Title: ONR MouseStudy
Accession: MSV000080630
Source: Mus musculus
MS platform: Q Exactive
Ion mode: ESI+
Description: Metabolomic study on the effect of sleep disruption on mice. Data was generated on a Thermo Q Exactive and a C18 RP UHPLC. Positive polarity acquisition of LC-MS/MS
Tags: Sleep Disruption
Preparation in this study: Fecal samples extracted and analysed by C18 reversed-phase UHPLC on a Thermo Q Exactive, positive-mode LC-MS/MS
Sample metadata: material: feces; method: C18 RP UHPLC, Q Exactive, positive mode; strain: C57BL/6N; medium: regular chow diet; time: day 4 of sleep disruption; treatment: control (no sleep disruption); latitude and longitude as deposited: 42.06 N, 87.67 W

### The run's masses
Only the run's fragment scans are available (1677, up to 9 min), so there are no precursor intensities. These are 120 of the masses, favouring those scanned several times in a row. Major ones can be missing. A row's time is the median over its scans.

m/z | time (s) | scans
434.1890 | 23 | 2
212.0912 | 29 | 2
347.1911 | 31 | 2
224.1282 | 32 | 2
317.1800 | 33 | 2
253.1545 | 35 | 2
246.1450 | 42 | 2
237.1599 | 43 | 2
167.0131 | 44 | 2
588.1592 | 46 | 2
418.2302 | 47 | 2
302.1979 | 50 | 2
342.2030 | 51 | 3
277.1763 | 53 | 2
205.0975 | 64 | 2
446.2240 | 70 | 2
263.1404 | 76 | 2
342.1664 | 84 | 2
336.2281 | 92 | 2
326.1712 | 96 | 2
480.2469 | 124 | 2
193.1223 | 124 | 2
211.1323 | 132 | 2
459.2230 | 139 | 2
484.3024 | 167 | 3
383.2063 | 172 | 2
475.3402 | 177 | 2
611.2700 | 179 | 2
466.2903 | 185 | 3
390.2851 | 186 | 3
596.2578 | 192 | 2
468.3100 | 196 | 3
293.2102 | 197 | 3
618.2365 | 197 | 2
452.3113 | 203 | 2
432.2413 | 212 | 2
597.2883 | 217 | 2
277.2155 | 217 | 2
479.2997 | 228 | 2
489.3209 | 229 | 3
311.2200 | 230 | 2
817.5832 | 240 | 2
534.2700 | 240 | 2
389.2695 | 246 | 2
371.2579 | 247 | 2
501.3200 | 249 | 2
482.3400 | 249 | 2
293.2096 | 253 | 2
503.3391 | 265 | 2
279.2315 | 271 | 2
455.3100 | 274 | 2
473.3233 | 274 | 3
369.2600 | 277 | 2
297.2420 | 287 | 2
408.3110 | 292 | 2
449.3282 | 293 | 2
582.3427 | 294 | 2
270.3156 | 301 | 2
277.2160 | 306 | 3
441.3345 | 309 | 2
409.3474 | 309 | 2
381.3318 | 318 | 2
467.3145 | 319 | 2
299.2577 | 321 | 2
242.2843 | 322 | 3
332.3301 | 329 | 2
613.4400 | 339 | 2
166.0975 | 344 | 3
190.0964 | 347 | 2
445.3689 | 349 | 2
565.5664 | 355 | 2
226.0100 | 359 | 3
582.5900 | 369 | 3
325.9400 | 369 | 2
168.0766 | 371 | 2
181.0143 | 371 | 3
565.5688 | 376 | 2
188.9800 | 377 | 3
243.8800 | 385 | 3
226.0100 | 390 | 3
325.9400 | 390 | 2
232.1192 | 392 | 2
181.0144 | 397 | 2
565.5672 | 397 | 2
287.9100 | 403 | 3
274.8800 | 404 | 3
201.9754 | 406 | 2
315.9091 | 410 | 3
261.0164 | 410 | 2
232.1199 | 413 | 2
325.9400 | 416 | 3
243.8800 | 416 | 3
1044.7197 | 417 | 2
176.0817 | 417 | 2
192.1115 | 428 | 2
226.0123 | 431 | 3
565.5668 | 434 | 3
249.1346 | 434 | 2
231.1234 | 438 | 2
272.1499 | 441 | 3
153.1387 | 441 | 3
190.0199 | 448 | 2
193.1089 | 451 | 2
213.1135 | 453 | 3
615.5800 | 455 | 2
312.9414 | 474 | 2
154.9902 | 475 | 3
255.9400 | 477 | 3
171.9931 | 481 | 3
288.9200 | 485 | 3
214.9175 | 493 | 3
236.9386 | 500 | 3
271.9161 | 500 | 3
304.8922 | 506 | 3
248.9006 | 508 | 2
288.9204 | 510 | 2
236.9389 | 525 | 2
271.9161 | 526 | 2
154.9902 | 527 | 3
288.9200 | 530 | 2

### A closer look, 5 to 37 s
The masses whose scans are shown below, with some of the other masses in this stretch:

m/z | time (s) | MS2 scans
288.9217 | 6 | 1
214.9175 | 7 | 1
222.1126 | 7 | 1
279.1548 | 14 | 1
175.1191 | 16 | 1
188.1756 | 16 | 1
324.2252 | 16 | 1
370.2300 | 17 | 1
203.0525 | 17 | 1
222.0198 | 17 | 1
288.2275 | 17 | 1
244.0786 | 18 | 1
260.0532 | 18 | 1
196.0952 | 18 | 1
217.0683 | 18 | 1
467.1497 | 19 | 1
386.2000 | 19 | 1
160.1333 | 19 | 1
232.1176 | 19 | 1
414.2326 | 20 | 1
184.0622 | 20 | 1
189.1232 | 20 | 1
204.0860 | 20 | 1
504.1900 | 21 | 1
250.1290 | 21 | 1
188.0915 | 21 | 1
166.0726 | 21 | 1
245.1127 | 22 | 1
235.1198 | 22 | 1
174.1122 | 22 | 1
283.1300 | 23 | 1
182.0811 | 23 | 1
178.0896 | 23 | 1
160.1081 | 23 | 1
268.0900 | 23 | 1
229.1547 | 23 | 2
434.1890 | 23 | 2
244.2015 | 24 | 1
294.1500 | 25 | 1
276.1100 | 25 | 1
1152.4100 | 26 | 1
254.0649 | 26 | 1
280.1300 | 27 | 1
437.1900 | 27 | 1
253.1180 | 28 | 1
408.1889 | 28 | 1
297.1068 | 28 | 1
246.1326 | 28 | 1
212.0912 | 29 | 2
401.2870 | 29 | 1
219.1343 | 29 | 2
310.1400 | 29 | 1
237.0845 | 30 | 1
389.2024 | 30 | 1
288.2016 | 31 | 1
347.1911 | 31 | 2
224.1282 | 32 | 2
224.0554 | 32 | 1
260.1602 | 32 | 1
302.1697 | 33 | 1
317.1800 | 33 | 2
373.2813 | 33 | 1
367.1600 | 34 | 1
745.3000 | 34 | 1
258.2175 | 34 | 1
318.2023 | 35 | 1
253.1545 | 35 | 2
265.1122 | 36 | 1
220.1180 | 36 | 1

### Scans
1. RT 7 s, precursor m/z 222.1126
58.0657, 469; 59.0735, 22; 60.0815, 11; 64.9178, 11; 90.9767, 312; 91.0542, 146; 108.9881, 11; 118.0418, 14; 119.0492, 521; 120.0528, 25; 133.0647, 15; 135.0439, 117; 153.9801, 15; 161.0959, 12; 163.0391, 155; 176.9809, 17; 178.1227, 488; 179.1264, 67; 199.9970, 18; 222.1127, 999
Composition C12H16NO3+; not identified further. (p = 1.00).
Ranked candidates for C12H16NO3 [M]+: C[N+](C)(C)CC(=O)c1ccc(C(=O)O)cc1 (in silico) 9%; C[N+](C)(C)C(C(=O)O)C(=O)c1ccccc1 (in silico) 7%; not listed 84%
Fragment ions: 58.0657: C3H8N+; 91.0542: C7H7+; 119.0492: C8H7O+; 135.0439: C8H7O2+; 163.0391: C9H7O3+; 178.1227: C11H16NO+; 222.1127: C12H16NO3+ (precursor)

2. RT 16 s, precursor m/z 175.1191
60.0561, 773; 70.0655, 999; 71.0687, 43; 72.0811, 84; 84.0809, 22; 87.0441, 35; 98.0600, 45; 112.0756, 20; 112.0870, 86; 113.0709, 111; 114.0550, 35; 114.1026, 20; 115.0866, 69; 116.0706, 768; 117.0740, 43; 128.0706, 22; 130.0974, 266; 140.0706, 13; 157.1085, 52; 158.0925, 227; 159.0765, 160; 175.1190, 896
Level 2: Arginine | C6H14N4O2 | [M+H]+ | N=C(N)NCCCC(N)C(=O)O. Class: Carboxylic acids and derivatives.
Fragment ions: 70.0655: C4H8N+; 72.0811: C4H10N+; 98.0600: C5H8NO+; 112.0870: C5H10N3+; 113.0709: C5H9N2O+; 114.1026: C5H12N3+; 115.0866: C5H11N2O+; 116.0706: C5H10NO2+ from *CCCC(N)C(=O)O; 130.0974: C5H12N3O+; 157.1085: C6H13N4O+; 158.0925: C6H12N3O2+; 175.1190: C6H15N4O2+ (precursor)

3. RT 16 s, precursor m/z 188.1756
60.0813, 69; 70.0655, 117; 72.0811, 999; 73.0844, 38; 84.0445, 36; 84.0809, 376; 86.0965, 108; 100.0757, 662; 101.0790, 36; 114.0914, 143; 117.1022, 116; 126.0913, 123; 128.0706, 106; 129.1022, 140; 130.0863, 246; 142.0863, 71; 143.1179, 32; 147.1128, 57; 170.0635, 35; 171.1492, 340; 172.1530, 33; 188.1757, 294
[M+H]+ of N1-Acetylspermidine (C9H21N3O); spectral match. CC(=O)NCCCNCCCCN.
Fragment ions: 60.0813: C3H10N+; 70.0655: C4H8N+; 72.0811: C4H10N+ from *CCCCN; 84.0445: C4H6NO+; 84.0809: C5H10N+; 86.0965: C5H12N+; 100.0757: C5H10NO+ from *CCCNC(C)=O; 114.0914: C6H12NO+; 117.1022: C5H13N2O+ from *NCCCNC(C)=O; 129.1022: C6H13N2O+ from *CNCCCNC(C)=O; 143.1179: C7H15N2O+; 171.1492: C9H19N2O+; 188.1757: C9H22N3O+ (precursor)

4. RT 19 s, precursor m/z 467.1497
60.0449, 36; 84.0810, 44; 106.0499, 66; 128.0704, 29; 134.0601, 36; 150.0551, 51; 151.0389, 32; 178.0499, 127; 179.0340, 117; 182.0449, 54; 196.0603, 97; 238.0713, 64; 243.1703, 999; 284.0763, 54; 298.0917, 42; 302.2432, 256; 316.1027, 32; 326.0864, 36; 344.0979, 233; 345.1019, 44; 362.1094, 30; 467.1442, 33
Tentative formulas, best first: C17H27N2O13+ 0.56. The first would be C17H26N2O13 as [M+H]+. Assuming C17H27N2O13+: peaks explained: 344.0979 C14H18NO9+, 298.0917 C13H16NO7+, 284.0763 C12H14NO7+, 243.1703 C12H23N2O3+, 238.0713 C11H12NO5+, 196.0603 C9H10NO4+, 182.0449 C8H8NO4+, 179.0340 C9H7O4+, 178.0499 C9H8NO3+, 150.0551 C8H8NO2+, 106.0499 C3H8NO3+, 84.0810 C5H10N+. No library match.

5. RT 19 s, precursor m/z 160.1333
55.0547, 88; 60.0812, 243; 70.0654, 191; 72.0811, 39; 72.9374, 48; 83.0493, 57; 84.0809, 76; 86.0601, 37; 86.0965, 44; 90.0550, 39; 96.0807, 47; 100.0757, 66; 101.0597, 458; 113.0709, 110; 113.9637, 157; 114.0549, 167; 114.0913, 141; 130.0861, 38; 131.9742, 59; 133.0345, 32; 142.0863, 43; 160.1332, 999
Composition C8H18NO2+; not identified further. (p = 1.00).
Fragment ions: 55.0547: C4H7+; 60.0812: C3H10N+; 70.0654: C4H8N+; 72.0811: C4H10N+; 83.0493: C5H7O+; 84.0809: C5H10N+; 86.0601: C4H8NO+; 86.0965: C5H12N+; 90.0550: C3H8NO2+; 96.0807: C6H10N+; 100.0757: C5H10NO+; 101.0597: C5H9O2+; 114.0913: C6H12NO+; 130.0861: C6H12NO2+; 160.1332: C8H18NO2+ (precursor)

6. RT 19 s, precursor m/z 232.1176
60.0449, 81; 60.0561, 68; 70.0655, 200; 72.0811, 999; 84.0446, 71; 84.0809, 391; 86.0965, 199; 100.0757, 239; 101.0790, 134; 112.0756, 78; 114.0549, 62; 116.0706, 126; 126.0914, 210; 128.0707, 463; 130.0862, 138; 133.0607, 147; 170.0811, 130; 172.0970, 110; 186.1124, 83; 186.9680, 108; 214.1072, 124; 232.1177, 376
Composition C10H18NO5+; not identified further. (p = 1.00). Class: Carboxylic acids and derivatives.
Fragment ions: 60.0449: C2H6NO+; 70.0655: C4H8N+; 72.0811: C4H10N+; 84.0446: C4H6NO+; 84.0809: C5H10N+; 86.0965: C5H12N+; 100.0757: C5H10NO+; 112.0756: C6H10NO+; 114.0549: C5H8NO2+; 116.0706: C5H10NO2+; 126.0914: C7H12NO+; 128.0707: C6H10NO2+; 130.0862: C6H12NO2+; 170.0811: C8H12NO3+; 172.0970: C8H14NO3+; 186.1124: C9H16NO3+; 214.1072: C10H16NO4+; 232.1177: C10H18NO5+ (precursor)

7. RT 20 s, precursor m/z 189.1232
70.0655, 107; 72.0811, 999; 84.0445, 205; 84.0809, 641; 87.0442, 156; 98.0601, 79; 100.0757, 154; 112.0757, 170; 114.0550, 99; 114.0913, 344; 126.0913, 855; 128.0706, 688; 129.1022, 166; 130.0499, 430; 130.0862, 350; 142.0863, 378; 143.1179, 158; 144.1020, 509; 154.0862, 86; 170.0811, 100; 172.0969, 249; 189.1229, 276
Ion C8H17N2O3+, likely [M+H]+ of C8H16N2O3; structure open. (p = 0.82).
Ranked candidates for C8H16N2O3 [M+H]+: N-alpha-acetyllysine, CC(=O)NC(CCCCN)C(=O)O 11%; not listed 89%
Fragment ions: 70.0655: C4H8N+; 72.0811: C4H10N+; 84.0445: C4H6NO+; 84.0809: C5H10N+; 87.0442: C4H7O2+; 98.0601: C5H8NO+; 100.0757: C5H10NO+; 112.0757: C6H10NO+; 114.0550: C5H8NO2+; 114.0913: C6H12NO+; 126.0913: C7H12NO+; 128.0706: C6H10NO2+; 129.1022: C6H13N2O+; 130.0499: C5H8NO3+; 130.0862: C6H12NO2+; 142.0863: C7H12NO2+; 143.1179: C7H15N2O+; 144.1020: C7H14NO2+; 154.0862: C8H12NO2+; 172.0969: C8H14NO3+; 189.1229: C8H17N2O3+ (precursor)

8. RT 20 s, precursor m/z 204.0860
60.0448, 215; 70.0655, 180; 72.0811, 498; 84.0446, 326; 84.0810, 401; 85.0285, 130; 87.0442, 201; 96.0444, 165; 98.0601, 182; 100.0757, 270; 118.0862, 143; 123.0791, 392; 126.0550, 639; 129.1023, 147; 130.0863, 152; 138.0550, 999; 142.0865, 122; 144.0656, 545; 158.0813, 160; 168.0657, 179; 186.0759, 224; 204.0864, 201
Composition C8H14NO5+; not identified further. (p = 1.00). Class: Organooxygen compounds.
Fragment ions: 60.0448: C2H6NO+; 70.0655: C4H8N+; 72.0811: C4H10N+; 84.0446: C4H6NO+; 84.0810: C5H10N+; 85.0285: C4H5O2+; 87.0442: C4H7O2+; 96.0444: C5H6NO+; 98.0601: C5H8NO+; 100.0757: C5H10NO+; 118.0862: C5H12NO2+; 126.0550: C6H8NO2+; 130.0863: C6H12NO2+; 138.0550: C7H8NO2+; 142.0865: C7H12NO2+; 144.0656: C6H10NO3+; 158.0813: C7H12NO3+; 168.0657: C8H10NO3+; 186.0759: C8H12NO4+; 204.0864: C8H14NO5+ (precursor)

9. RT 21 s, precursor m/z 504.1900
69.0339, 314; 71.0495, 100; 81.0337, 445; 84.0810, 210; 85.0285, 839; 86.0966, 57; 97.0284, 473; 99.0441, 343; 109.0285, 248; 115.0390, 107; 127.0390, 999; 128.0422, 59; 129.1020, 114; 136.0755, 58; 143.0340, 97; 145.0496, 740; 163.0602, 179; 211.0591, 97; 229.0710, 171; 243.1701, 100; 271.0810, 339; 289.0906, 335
Composition C18H34NO15+; not identified further. (p = 1.00). Class: Organooxygen compounds.
Fragment ions: 69.0339: C4H5O+; 71.0495: C4H7O+; 81.0337: C5H5O+; 85.0285: C4H5O2+; 97.0284: C5H5O2+; 99.0441: C5H7O2+; 109.0285: C6H5O2+; 115.0390: C5H7O3+; 127.0390: C6H7O3+; 143.0340: C6H7O4+; 145.0496: C6H9O4+; 163.0602: C6H11O5+; 211.0591: C10H11O5+; 229.0710: C10H13O6+; 271.0810: C12H15O7+

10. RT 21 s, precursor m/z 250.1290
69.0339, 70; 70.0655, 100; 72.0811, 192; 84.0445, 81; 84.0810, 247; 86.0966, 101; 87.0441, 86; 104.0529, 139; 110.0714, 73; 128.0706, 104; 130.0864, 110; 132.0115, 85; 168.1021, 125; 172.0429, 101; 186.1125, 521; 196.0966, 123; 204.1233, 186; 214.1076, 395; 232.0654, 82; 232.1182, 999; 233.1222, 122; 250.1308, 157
Ion C10H20NO6+, likely [M+H]+ of C10H19NO6; structure open. (p = 0.95). Class: Carboxylic acids and derivatives.
Ranked candidates for C10H19NO6 [M+H]+: CC(C)C(NCC1(O)OCC(O)C1O)C(=O)O (in silico) 14%; CC(C)C(NCC(=O)C(O)C(O)CO)C(=O)O 13%; O=C(O)CCCCNCC1(O)OCC(O)C1O 4%; not listed 69%
Fragment ions: 69.0339: C4H5O+; 70.0655: C4H8N+; 72.0811: C4H10N+; 84.0445: C4H6NO+; 84.0810: C5H10N+; 86.0966: C5H12N+; 87.0441: C4H7O2+; 128.0706: C6H10NO2+; 130.0864: C6H12NO2+; 168.1021: C9H14NO2+; 186.1125: C9H16NO3+; 196.0966: C10H14NO3+; 204.1233: C9H18NO4+; 214.1076: C10H16NO4+; 232.1182: C10H18NO5+; 250.1308: C10H20NO6+ (precursor)

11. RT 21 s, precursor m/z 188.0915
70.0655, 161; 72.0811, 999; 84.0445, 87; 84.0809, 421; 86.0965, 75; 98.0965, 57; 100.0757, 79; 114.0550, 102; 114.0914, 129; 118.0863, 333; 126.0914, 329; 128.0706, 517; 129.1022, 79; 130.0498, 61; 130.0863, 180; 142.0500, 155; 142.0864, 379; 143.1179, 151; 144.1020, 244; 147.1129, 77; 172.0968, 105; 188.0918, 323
Composition C8H14NO4+; not identified further. (p = 1.00).
Fragment ions: 70.0655: C4H8N+; 72.0811: C4H10N+; 84.0445: C4H6NO+; 84.0809: C5H10N+; 86.0965: C5H12N+; 98.0965: C6H12N+; 100.0757: C5H10NO+; 114.0550: C5H8NO2+; 114.0914: C6H12NO+; 118.0863: C5H12NO2+; 126.0914: C7H12NO+; 128.0706: C6H10NO2+; 130.0498: C5H8NO3+; 130.0863: C6H12NO2+; 142.0500: C6H8NO3+; 142.0864: C7H12NO2+; 144.1020: C7H14NO2+; 188.0918: C8H14NO4+ (precursor)

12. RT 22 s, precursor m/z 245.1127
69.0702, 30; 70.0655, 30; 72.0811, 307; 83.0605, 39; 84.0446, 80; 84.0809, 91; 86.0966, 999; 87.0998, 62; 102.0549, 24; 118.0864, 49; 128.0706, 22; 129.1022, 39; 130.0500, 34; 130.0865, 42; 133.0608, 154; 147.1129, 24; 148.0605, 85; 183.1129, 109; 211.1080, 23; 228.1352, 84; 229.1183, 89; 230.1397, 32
Ion C10H17N2O5+, likely [M+H]+ of C10H16N2O5; structure open. (p = 0.94). Class: Carboxylic acids and derivatives.
Fragment ions: 72.0811: C4H10N+; 84.0446: C4H6NO+; 84.0809: C5H10N+; 86.0966: C5H12N+; 118.0864: C5H12NO2+; 130.0865: C6H12NO2+; 133.0608: C4H9N2O3+; 148.0605: C5H10NO4+; 183.1129: C9H15N2O2+

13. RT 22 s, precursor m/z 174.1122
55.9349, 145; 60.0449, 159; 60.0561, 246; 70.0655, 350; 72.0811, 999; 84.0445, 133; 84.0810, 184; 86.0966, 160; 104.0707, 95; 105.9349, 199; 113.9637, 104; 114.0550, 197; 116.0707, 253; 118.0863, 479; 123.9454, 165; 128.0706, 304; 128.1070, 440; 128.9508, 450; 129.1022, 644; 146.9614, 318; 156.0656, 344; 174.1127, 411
Ion C8H16NO3+, likely [M+H]+ of C8H15NO3; structure open. (p = 0.95). Class: Carboxylic acids and derivatives.
Fragment ions: 60.0449: C2H6NO+; 70.0655: C4H8N+; 72.0811: C4H10N+; 84.0445: C4H6NO+; 84.0810: C5H10N+; 86.0966: C5H12N+; 104.0707: C4H10NO2+; 114.0550: C5H8NO2+; 116.0707: C5H10NO2+; 118.0863: C5H12NO2+; 128.0706: C6H10NO2+; 128.1070: C7H14NO+; 174.1127: C8H16NO3+ (precursor)

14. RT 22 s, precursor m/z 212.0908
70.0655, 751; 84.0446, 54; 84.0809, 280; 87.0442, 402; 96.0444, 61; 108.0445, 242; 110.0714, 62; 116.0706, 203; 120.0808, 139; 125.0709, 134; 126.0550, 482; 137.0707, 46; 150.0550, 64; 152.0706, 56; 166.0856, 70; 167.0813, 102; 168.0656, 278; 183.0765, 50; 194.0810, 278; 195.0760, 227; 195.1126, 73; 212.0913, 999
Ion C10H14NO4+, likely [M+H]+ of C10H13NO4; structure open. (p = 0.76).
Fragment ions: 70.0655: C4H8N+; 84.0446: C4H6NO+; 84.0809: C5H10N+; 87.0442: C4H7O2+; 96.0444: C5H6NO+; 108.0445: C6H6NO+; 116.0706: C5H10NO2+; 120.0808: C8H10N+; 126.0550: C6H8NO2+; 150.0550: C8H8NO2+; 152.0706: C8H10NO2+; 166.0856: C9H12NO2+; 168.0656: C8H10NO3+; 194.0810: C10H12NO3+; 212.0913: C10H14NO4+ (precursor)

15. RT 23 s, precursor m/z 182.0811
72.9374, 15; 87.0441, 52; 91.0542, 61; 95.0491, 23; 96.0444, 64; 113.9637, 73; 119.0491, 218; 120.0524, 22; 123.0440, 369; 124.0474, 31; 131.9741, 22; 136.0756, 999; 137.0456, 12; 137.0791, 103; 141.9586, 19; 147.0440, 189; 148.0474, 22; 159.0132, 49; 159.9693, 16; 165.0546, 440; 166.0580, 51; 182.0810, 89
Tyrosine, C9H11NO3, [M+H]+, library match (level 2). SMILES c1(CC(N)C(=O)O)ccc(O)cc1. Compound class: Organic acids and derivatives / Carboxylic acids and derivatives.
Fragment ions: 91.0542: C7H7+; 95.0491: C6H7O+; 119.0491: C8H7O+; 123.0440: C7H7O2+; 136.0756: C8H10NO+; 147.0440: C9H7O2+; 165.0546: C9H9O3+; 182.0810: C9H12NO3+ (precursor)

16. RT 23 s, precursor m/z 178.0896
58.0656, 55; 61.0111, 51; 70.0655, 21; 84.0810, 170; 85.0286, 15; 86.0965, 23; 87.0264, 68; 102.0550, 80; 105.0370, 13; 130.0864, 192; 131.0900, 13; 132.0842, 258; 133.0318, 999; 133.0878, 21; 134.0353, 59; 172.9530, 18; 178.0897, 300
Ion C7H16NO2S+, likely [M+H]+ of C7H15NO2S; structure open. (p = 1.00). Class: Carboxylic acids and derivatives.
Ranked candidates for C7H15NO2S [M+H]+: 2-(dimethylamino)-4-methylsulfanylbutanoic acid, CSCCC(C(=O)O)N(C)C 35%; 2-(ethylamino)-4-methylsulfanylbutanoic acid, CCNC(CCSC)C(=O)O 6%; not listed 59%
Fragment ions: 58.0656: C3H8N+; 61.0111: C2H5S+; 84.0810: C5H10N+; 87.0264: C4H7S+; 102.0550: C4H8NO2+; 130.0864: C6H12NO2+; 132.0842: C6H14NS+; 133.0318: C5H9O2S+; 178.0897: C7H16NO2S+ (precursor)

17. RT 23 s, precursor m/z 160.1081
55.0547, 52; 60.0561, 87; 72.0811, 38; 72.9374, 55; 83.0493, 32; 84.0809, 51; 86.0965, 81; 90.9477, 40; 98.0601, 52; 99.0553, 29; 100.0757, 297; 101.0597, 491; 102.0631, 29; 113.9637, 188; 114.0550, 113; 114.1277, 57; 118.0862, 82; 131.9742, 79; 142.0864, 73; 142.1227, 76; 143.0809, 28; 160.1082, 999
Ion C6H14N3O2+, likely [M+H]+ of C6H13N3O2; structure open. (p = 0.99).
Ranked candidates for C6H13N3O2 [M+H]+: delta-guanidinovaleric acid, N=C(N)NCCCCC(=O)O 34%; not listed 66%
Fragment ions: 55.0547: C4H7+; 72.0811: C4H10N+; 83.0493: C5H7O+; 84.0809: C5H10N+; 86.0965: C5H12N+; 98.0601: C5H8NO+; 99.0553: C4H7N2O+; 100.0757: C5H10NO+; 101.0597: C5H9O2+; 114.0550: C5H8NO2+; 118.0862: C5H12NO2+; 143.0809: C6H11N2O2+; 160.1082: C6H14N3O2+ (precursor)

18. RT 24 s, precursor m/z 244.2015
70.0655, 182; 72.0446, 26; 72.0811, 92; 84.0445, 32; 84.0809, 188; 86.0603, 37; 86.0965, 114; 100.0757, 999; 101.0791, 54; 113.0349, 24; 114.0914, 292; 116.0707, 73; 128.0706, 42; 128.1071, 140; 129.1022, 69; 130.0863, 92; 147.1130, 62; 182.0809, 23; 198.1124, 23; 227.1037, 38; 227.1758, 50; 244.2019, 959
Ion C12H26N3O2+, likely [M+H]+ of C12H25N3O2; structure open. (p = 0.96).
Ranked candidates for C12H25N3O2 [M+H]+: CCC(=O)NCCCCNCCCNC(C)=O (in silico) 17%; CCC(=O)NCCCNCCCCNC(C)=O (in silico) 4%; not listed 79%
Fragment ions: 70.0655: C4H8N+; 72.0811: C4H10N+; 84.0809: C5H10N+; 86.0965: C5H12N+; 100.0757: C5H10NO+; 114.0914: C6H12NO+; 116.0707: C5H10NO2+; 128.0706: C6H10NO2+; 128.1071: C7H14NO+; 129.1022: C6H13N2O+; 130.0863: C6H12NO2+; 147.1130: C6H15N2O2+; 227.1758: C12H23N2O2+; 244.2019: C12H26N3O2+ (precursor)

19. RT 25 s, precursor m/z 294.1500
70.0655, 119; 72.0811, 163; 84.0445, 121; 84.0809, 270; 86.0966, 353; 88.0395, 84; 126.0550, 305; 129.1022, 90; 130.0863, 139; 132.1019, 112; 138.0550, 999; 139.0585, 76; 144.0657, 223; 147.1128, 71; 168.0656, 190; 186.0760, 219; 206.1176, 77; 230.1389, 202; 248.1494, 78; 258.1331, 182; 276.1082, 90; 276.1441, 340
Fragments with one fitting formula: 144.0657 C6H10NO3+, 88.0395 C3H6NO2+, 86.0966 C5H12N+, 84.0809 C5H10N+, 84.0445 C4H6NO+, 72.0811 C4H10N+, 70.0655 C4H8N+. Possible markers: 86.0966 (leucine or isoleucine immonium), 84.0809 (lysine or pipecolate immonium). No confident formula. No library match.

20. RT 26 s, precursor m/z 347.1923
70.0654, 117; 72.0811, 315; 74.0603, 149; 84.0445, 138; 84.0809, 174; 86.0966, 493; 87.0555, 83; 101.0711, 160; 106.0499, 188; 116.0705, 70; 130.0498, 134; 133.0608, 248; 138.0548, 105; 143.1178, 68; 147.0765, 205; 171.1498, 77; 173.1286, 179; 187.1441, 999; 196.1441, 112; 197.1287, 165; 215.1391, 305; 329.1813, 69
Ion C14H27N4O6+, likely [M+H]+ of C14H26N4O6; structure open. (p = 0.99).
Fragment ions: 70.0654: C4H8N+; 72.0811: C4H10N+; 74.0603: C3H8NO+; 84.0445: C4H6NO+; 84.0809: C5H10N+; 86.0966: C5H12N+; 87.0555: C3H7N2O+; 101.0711: C4H9N2O+; 106.0499: C3H8NO3+; 116.0705: C5H10NO2+; 130.0498: C5H8NO3+; 133.0608: C4H9N2O3+; 138.0548: C7H8NO2+; 143.1178: C7H15N2O+; 147.0765: C5H11N2O3+; 171.1498: C9H19N2O+; 173.1286: C8H17N2O2+; 187.1441: C9H19N2O2+; 196.1441: C10H18N3O+; 197.1287: C10H17N2O2+; 215.1391: C10H19N2O3+; 329.1813: C14H25N4O5+

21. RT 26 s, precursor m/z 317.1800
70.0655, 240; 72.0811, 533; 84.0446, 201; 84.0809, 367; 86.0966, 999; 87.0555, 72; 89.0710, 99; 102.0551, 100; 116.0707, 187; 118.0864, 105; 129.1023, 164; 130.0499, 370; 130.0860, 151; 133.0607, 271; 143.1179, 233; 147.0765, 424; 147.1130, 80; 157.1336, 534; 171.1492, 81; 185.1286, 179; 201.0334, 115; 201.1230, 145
Ion C13H25N4O5+, likely [M+H]+ of C13H24N4O5; structure open. (p = 0.98).
Fragment ions: 70.0655: C4H8N+; 72.0811: C4H10N+; 84.0446: C4H6NO+; 84.0809: C5H10N+; 86.0966: C5H12N+; 87.0555: C3H7N2O+; 89.0710: C3H9N2O+; 102.0551: C4H8NO2+; 116.0707: C5H10NO2+; 118.0864: C5H12NO2+; 129.1023: C6H13N2O+; 130.0499: C5H8NO3+; 130.0860: C6H12NO2+; 133.0607: C4H9N2O3+; 143.1179: C7H15N2O+; 147.0765: C5H11N2O3+; 147.1130: C6H15N2O2+; 157.1336: C8H17N2O+; 171.1492: C9H19N2O+; 185.1286: C9H17N2O2+; 201.1230: C9H17N2O3+

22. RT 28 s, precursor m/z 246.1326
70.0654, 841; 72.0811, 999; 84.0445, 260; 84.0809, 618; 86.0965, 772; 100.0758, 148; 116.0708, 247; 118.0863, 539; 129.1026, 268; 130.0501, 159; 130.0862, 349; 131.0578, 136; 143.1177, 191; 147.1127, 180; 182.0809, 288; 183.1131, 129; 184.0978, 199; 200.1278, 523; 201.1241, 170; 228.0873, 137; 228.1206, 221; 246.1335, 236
Ion C11H20NO5+, likely [M+H]+ of C11H19NO5; structure open. (p = 0.92). Class: Carboxylic acids and derivatives.
Fragment ions: 70.0654: C4H8N+; 72.0811: C4H10N+; 84.0445: C4H6NO+; 84.0809: C5H10N+; 86.0965: C5H12N+; 100.0758: C5H10NO+; 116.0708: C5H10NO2+; 118.0863: C5H12NO2+; 130.0501: C5H8NO3+; 130.0862: C6H12NO2+; 182.0809: C9H12NO3+; 184.0978: C9H14NO3+; 200.1278: C10H18NO3+; 246.1335: C11H20NO5+ (precursor)

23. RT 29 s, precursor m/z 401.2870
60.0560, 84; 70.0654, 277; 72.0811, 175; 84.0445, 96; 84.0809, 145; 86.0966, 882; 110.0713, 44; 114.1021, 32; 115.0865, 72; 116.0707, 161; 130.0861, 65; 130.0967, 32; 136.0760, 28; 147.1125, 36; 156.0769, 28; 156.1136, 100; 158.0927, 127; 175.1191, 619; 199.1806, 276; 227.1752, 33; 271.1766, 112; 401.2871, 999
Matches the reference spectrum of leucylisoleucylarginine. Formula C18H36N6O4, ion [M+H]+, structure CCC(C)C(NC(=O)C(N)CC(C)C)C(=O)NC(CCCN=C(N)N)C(=O)O. Ambiguous: leucylleucylarginine (CC(C)CC(N)C(=O)NC(CC(C)C)C(=O)NC(CCCN=C(N)N)C(=O)O) fits too. Compound class: Organic Polymers > Polypeptides.
Fragment ions: 70.0654: C4H8N+; 72.0811: C4H10N+; 84.0445: C4H6NO+; 84.0809: C5H10N+; 86.0966: C5H12N+; 110.0713: C5H8N3+; 115.0865: C5H11N2O+; 116.0707: C5H10NO2+; 130.0861: C6H12NO2+; 130.0967: C5H12N3O+; 147.1125: C6H15N2O2+; 156.0769: C6H10N3O2+; 156.1136: C7H14N3O+; 158.0927: C6H12N3O2+; 175.1191: C6H15N4O2+; 199.1806: C11H23N2O+; 227.1752: C12H23N2O2+; 271.1766: C12H23N4O3+; 401.2871: C18H37N6O4+ (precursor)

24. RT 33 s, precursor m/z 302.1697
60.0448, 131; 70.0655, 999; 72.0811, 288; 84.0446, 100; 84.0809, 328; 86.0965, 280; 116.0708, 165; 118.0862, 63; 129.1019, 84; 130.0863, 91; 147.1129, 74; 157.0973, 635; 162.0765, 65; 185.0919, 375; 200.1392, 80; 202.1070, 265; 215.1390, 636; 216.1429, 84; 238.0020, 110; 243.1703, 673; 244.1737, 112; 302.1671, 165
Ion C13H24N3O5+, likely [M+H]+ of C13H23N3O5; structure open. (p = 0.99). Class: Carboxylic acids and derivatives.
Fragment ions: 60.0448: C2H6NO+; 70.0655: C4H8N+; 72.0811: C4H10N+; 84.0446: C4H6NO+; 84.0809: C5H10N+; 86.0965: C5H12N+; 116.0708: C5H10NO2+; 118.0862: C5H12NO2+; 129.1019: C6H13N2O+; 130.0863: C6H12NO2+; 147.1129: C6H15N2O2+; 157.0973: C7H13N2O2+; 162.0765: C6H12NO4+; 185.0919: C8H13N2O3+; 200.1392: C9H18N3O2+; 202.1070: C9H16NO4+; 215.1390: C10H19N2O3+; 243.1703: C12H23N2O3+

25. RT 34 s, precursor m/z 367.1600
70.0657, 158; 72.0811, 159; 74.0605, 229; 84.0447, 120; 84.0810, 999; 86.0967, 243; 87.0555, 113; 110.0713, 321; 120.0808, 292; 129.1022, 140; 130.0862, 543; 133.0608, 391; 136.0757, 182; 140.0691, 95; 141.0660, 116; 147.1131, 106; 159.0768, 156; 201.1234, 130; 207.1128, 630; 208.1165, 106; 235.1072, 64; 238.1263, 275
Ion C16H23N4O6+, likely [M+H]+ of C16H22N4O6; structure open. (p = 0.97).
Fragment ions: 70.0657: C4H8N+; 72.0811: C4H10N+; 74.0605: C3H8NO+; 84.0447: C4H6NO+; 84.0810: C5H10N+; 86.0967: C5H12N+; 87.0555: C3H7N2O+; 110.0713: C5H8N3+; 120.0808: C8H10N+; 129.1022: C6H13N2O+; 130.0862: C6H12NO2+; 133.0608: C4H9N2O3+; 136.0757: C8H10NO+; 141.0660: C6H9N2O2+; 147.1131: C6H15N2O2+; 159.0768: C6H11N2O3+; 201.1234: C9H17N2O3+; 207.1128: C11H15N2O2+; 235.1072: C12H15N2O3+

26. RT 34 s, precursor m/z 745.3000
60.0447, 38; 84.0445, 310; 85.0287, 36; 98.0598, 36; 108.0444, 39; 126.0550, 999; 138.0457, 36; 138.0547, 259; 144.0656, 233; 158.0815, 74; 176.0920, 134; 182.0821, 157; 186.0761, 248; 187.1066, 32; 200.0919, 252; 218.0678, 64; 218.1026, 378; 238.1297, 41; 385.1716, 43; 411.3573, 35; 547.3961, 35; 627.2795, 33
Fragments with one fitting formula: 144.0656 C6H10NO3+, 84.0445 C4H6NO+. Possible markers: 84.0445 (glutamate or glutamine fragment). No confident formula. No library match.

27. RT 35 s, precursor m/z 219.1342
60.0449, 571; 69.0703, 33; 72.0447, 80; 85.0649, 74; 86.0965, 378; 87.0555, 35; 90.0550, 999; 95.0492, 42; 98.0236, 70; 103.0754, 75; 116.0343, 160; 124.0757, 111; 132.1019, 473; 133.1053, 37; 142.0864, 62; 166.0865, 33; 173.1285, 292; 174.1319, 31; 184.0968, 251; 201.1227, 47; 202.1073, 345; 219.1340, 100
Ion C9H19N2O4+, likely [M+H]+ of C9H18N2O4; structure open. (p = 0.95).
Ranked candidates for C9H18N2O4 [M+H]+: Pantothenamide, CC(C)(CO)C(O)C(=O)NCCC(N)=O 47%; CC(C)(CN)C(O)C(=O)NCCC(=O)O 4%; not listed 49%
Fragment ions: 60.0449: C2H6NO+; 72.0447: C3H6NO+; 85.0649: C5H9O+; 86.0965: C5H12N+; 90.0550: C3H8NO2+; 95.0492: C6H7O+; 98.0236: C4H4NO2+; 103.0754: C5H11O2+; 116.0343: C4H6NO3+; 124.0757: C7H10NO+; 132.1019: C6H14NO2+; 142.0864: C7H12NO2+; 173.1285: C8H17N2O2+; 184.0968: C9H14NO3+; 201.1227: C9H17N2O3+; 202.1073: C9H16NO4+; 219.1340: C9H19N2O4+ (precursor)

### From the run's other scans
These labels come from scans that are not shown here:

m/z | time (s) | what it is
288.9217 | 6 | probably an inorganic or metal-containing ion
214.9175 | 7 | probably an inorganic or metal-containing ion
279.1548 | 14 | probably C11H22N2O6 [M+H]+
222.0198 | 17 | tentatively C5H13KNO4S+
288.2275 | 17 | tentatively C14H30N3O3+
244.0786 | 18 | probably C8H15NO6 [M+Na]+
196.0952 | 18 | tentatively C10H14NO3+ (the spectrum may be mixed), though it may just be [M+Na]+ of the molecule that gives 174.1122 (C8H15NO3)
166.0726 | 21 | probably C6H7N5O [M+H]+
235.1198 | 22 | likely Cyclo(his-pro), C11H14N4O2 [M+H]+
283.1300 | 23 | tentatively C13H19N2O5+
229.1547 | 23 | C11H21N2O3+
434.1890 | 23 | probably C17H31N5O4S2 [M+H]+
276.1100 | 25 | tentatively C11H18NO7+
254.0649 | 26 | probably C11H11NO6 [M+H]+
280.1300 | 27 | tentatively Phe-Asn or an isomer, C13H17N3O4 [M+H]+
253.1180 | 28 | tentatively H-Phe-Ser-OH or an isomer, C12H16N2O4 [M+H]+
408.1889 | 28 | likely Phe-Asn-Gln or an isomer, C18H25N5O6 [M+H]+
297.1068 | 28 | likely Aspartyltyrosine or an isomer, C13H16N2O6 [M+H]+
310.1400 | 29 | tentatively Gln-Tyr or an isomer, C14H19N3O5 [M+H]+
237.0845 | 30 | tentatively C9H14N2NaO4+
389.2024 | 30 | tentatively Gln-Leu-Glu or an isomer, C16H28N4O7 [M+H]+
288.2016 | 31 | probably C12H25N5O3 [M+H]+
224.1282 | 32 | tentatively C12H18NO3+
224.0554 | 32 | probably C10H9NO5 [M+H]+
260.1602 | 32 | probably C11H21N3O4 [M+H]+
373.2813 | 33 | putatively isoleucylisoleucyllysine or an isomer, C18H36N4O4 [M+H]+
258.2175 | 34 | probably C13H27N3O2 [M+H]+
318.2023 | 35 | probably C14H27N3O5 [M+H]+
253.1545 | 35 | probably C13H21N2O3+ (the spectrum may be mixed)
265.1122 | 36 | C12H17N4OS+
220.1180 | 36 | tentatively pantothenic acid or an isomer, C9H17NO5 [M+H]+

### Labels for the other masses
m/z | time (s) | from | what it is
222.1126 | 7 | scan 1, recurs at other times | C12H16NO3+ (perhaps background, or a peak's tail)
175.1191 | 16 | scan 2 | putatively Arginine, C6H14N4O2 [M+H]+
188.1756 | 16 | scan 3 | putatively N1-Acetylspermidine, C9H21N3O [M+H]+
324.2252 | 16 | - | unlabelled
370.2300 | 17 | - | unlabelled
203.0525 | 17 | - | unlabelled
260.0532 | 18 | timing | probably [M+K]+ of the molecule that gives 244.0786 (C8H15NO6)
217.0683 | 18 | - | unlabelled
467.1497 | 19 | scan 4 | unlabelled
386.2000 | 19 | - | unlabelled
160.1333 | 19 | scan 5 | C8H18NO2+
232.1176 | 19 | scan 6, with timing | probably [M+H-H2O]+ of the molecule that gives 250.1290 (C10H19NO6)
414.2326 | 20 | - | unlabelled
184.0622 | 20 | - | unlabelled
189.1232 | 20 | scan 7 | probably C8H16N2O3 [M+H]+
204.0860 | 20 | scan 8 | C8H14NO5+
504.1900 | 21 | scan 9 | C18H34NO15+
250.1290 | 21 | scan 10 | probably C10H19NO6 [M+H]+
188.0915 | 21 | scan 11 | C8H14NO4+
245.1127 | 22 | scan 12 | probably C10H16N2O5 [M+H]+
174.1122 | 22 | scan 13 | probably C8H15NO3 [M+H]+
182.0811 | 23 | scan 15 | putatively Tyrosine, C9H11NO3 [M+H]+
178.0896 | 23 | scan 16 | probably C7H15NO2S [M+H]+
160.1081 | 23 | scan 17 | probably C6H13N3O2 [M+H]+
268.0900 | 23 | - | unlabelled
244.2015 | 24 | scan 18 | probably C12H25N3O2 [M+H]+
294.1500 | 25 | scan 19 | unlabelled
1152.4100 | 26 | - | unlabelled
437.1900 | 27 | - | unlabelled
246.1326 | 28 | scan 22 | probably C11H19NO5 [M+H]+
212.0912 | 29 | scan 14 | probably C10H13NO4 [M+H]+
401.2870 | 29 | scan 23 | putatively leucylisoleucylarginine or an isomer, C18H36N6O4 [M+H]+
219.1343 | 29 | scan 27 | probably C9H18N2O4 [M+H]+
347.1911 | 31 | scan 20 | probably C14H26N4O6 [M+H]+
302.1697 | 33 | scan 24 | probably C13H23N3O5 [M+H]+
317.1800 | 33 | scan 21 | probably C13H24N4O5 [M+H]+
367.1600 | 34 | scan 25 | probably C16H22N4O6 [M+H]+
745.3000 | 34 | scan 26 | unlabelled

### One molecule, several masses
- At 18 s, 2 masses probably come from one molecule, C8H15NO6: 244.0786 [M+Na]+ and 260.0532 [M+K]+.
- At 21 s, 2 masses probably come from one molecule, C10H19NO6: 250.1290 [M+H]+ and 232.1176 [M+H-H2O]+.